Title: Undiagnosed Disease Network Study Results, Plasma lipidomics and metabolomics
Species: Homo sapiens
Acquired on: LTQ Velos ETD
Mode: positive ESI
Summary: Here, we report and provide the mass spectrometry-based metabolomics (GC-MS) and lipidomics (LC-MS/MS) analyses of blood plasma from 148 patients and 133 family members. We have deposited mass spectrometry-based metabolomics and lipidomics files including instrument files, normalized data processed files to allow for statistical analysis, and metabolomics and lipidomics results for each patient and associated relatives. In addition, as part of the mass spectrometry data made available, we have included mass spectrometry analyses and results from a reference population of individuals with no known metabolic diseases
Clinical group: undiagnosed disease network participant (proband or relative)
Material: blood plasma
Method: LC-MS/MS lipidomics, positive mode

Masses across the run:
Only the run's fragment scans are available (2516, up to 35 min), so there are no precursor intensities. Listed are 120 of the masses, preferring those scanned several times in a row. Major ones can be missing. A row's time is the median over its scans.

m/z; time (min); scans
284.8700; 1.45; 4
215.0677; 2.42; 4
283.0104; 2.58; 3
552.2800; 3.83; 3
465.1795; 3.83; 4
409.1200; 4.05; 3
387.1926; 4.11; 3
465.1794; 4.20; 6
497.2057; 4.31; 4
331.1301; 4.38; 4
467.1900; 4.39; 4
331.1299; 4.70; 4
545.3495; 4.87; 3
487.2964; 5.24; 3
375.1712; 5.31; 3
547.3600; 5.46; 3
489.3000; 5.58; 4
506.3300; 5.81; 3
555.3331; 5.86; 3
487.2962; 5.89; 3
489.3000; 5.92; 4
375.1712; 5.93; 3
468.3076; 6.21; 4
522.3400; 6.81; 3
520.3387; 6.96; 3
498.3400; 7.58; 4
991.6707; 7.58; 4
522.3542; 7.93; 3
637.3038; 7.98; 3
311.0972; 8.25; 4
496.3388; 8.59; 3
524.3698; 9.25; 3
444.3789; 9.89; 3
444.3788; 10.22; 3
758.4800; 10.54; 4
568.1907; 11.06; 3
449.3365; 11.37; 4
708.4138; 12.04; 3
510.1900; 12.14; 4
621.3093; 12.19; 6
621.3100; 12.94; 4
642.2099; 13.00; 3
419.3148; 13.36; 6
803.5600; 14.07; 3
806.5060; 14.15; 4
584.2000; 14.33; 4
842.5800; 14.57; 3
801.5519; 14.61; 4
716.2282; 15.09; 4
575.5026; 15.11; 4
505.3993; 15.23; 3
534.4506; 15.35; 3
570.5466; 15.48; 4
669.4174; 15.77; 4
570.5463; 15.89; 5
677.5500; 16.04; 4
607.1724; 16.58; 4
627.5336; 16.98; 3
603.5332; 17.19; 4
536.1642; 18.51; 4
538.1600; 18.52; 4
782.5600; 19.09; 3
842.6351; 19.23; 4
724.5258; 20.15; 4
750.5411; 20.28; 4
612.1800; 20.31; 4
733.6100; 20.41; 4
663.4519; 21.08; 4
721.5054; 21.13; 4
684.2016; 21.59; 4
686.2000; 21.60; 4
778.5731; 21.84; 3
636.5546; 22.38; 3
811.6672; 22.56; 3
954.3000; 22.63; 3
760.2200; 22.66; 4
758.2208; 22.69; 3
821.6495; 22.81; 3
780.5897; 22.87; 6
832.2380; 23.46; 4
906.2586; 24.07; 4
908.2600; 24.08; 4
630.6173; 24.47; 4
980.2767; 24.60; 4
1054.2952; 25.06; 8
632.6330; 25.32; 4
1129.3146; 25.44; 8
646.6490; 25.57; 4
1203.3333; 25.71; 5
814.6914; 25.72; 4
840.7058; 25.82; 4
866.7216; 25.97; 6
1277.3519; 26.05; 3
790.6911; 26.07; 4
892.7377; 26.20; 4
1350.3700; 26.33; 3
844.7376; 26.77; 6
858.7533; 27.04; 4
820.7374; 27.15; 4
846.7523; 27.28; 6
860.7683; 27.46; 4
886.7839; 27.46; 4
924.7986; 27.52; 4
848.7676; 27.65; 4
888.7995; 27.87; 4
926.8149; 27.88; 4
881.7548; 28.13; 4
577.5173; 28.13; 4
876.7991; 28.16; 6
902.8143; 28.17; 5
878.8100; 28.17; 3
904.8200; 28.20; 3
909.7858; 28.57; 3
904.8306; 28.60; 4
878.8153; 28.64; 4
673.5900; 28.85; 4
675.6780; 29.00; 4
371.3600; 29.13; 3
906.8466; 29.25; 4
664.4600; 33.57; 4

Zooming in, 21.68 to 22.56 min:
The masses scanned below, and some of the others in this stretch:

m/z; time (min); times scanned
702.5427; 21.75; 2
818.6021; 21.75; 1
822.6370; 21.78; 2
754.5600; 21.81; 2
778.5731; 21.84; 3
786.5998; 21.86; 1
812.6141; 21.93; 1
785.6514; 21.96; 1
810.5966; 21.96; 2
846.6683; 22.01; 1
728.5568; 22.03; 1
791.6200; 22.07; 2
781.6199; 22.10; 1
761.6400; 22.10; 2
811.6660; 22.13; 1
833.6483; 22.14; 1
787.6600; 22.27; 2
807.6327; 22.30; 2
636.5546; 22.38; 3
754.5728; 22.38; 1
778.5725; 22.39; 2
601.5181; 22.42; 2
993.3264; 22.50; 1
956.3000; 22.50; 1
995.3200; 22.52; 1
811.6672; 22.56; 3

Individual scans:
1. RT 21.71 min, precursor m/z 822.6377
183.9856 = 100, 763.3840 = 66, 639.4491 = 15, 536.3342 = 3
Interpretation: Ion formula probably C48H89NO7P+. This scan alone may not settle the call. Some main peaks are unassigned, so the spectrum may be mixed.

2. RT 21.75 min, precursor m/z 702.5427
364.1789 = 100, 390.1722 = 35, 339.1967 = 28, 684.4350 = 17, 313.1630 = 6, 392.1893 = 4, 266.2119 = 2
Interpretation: Ion formula probably C39H77NO7P+. This scan alone may not settle the call.
Assigned peaks:
- 364.1789: C20H29O4P+•
- 339.1967: C22H27O3+

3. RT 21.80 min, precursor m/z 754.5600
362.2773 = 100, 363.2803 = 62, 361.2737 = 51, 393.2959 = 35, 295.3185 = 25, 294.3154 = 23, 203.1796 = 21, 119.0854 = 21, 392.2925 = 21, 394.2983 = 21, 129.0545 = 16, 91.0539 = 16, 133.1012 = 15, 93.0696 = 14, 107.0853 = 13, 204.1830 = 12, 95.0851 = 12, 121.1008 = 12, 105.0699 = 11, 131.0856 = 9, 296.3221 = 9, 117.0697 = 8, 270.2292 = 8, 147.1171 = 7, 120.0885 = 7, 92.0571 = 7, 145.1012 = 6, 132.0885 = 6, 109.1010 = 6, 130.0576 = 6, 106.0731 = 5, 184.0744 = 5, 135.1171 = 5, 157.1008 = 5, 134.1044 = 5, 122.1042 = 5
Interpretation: Fragments with one fitting formula: 157.1008 C12H13+, 147.1171 C11H15+, 145.1012 C11H13+, 135.1171 C10H15+, 133.1012 C10H13+, 131.0856 C10H11+, 129.0545 C6H9O3+, 121.1008 C9H13+, 119.0854 C9H11+, 117.0697 C9H9+, 109.1010 C8H13+, 107.0853 C8H11+, 105.0699 C8H9+, 95.0851 C7H11+, 93.0696 C7H9+, 91.0539 C7H7+. Commonly read as 91.0539 (benzyl or tropylium), though other structures fit. No formula scored well. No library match.

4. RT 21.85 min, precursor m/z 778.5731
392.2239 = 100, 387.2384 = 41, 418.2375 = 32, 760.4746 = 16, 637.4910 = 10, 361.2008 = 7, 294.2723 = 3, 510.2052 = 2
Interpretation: The ion is C45H81NO7P+. This scan alone may not settle the call.

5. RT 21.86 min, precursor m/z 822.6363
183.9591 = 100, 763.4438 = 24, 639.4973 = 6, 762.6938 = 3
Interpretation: Ion formula probably C48H89NO7P+. This scan alone may not settle the call. Some main peaks are unassigned, so the spectrum may be mixed.

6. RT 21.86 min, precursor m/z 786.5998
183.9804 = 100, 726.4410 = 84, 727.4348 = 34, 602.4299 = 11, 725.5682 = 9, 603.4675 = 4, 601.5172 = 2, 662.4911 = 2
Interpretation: Ion formula probably C44H85NO8P+. This scan alone may not settle the call. Some main peaks are unassigned, so the spectrum may be mixed.

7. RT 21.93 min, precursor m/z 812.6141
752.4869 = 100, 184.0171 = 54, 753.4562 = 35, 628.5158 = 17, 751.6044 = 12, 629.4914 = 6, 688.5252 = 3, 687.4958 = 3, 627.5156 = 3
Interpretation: Ion formula probably C46H87NO8P+. This scan alone may not settle the call. Some main peaks are unassigned, so the spectrum may be mixed.

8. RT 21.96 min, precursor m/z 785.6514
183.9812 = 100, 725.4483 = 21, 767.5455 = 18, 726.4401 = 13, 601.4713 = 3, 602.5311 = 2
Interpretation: Ion formula probably C45H90N2O6P+. This scan alone may not settle the call.

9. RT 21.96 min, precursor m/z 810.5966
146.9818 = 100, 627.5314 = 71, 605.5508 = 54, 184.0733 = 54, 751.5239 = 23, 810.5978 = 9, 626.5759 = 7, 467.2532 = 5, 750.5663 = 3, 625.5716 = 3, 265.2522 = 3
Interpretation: The ion is C44H86NNaO8P+. This scan alone may not settle the call.
Assigned peaks:
- 810.5978: C44H86NNaO8P+ (precursor)
- 751.5239: C41H77NaO8P+ loss of C3H9N
- 627.5314: C39H72NaO4+
- 605.5508: C39H73O4+
- 467.2532: C23H41NaO6P+
- 146.9818: C2H5NaO4P+

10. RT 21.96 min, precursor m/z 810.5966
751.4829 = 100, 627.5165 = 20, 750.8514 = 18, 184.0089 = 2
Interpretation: The ion is C44H86NNaO8P+. This scan alone may not settle the call. Some main peaks are unassigned, so the spectrum may be mixed.

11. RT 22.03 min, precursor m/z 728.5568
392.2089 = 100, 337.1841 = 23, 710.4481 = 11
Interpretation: Ion formula probably C41H79NO7P+. This scan alone may not settle the call.

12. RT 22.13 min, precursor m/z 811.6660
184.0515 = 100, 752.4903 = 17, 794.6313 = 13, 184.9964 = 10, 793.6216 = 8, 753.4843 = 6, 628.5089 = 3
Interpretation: Probably SM 42:3;O2, C47H91N2O6P, as [M+H]+. This scan alone may not settle the call.
Assigned peaks:
- 184.9964: C2H6N2O6P+

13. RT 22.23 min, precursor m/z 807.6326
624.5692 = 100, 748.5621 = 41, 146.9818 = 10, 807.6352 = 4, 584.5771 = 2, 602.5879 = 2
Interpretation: A weak lead: SM 40:2;O2, C45H89N2O6P, [M+Na]+.
Assigned peaks:
- 807.6352: C45H89N2NaO6P+ (precursor)
- 748.5621: C42H80NNaO6P+ loss of C3H9N
- 146.9818: C2H5NaO4P+

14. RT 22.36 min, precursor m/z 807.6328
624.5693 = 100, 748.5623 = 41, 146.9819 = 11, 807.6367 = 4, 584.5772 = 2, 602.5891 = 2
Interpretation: A weak lead: SM 40:2;O2, C45H89N2O6P, [M+Na]+.
Assigned peaks:
- 807.6367: C45H89N2NaO6P+ (precursor)
- 748.5623: C42H80NNaO6P+ loss of C3H9N
- 146.9819: C2H5NaO4P+

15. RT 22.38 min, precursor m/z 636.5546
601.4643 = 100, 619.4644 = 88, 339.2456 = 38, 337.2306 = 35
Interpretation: The ion is C39H74NO5+. This scan alone may not settle the call. Some main peaks are unassigned, so the spectrum may be mixed.

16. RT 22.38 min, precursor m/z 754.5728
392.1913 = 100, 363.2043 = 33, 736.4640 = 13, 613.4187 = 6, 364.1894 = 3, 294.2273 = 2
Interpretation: The ion is C43H81NO7P+. This scan alone may not settle the call.

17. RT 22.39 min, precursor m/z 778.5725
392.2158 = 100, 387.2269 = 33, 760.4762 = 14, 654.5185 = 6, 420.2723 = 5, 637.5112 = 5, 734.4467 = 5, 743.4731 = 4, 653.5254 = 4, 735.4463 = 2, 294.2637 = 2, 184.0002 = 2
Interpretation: The ion is C45H81NO7P+. This scan alone may not settle the call.

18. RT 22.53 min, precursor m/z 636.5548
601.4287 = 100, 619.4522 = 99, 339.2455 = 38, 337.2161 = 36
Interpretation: Ion formula probably C39H74NO5+. Another ion of the same compound would help confirm this. Some main peaks are unassigned, so the spectrum may be mixed.

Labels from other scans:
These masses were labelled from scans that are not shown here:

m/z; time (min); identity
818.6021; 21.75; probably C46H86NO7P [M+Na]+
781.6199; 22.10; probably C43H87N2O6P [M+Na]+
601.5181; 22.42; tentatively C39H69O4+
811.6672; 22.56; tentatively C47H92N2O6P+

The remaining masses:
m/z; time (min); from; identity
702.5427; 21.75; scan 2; tentatively C39H77NO7P+
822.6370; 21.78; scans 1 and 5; tentatively C48H89NO7P+ (the spectrum may be mixed)
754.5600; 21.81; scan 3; unassigned
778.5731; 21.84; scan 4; probably C45H81NO7P+
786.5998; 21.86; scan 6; tentatively C44H85NO8P+ (the spectrum may be mixed)
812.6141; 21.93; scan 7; tentatively C46H87NO8P+ (the spectrum may be mixed)
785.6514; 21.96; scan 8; tentatively C45H90N2O6P+
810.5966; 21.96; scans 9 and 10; probably C44H86NNaO8P+
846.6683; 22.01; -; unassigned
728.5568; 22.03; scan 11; tentatively C41H79NO7P+
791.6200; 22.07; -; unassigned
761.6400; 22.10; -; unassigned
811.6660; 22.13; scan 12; likely SM 42:3;O2, C47H91N2O6P [M+H]+
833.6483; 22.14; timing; probably [M+Na]+ of the molecule that gives 811.6660 (likely SM 42:3;O2)
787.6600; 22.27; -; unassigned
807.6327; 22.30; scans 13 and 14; tentatively SM 40:2;O2, C45H89N2O6P [M+Na]+
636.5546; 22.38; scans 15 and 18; probably C39H74NO5+ (the spectrum may be mixed)
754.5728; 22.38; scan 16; probably C43H81NO7P+
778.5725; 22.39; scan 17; probably C45H81NO7P+
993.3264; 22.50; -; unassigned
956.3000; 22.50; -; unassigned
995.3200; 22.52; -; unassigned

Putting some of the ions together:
- At 22.13 min, 2 masses probably come from one molecule, likely SM 42:3;O2 (C47H91N2O6P): 811.6660 [M+H]+ and 833.6483 [M+Na]+.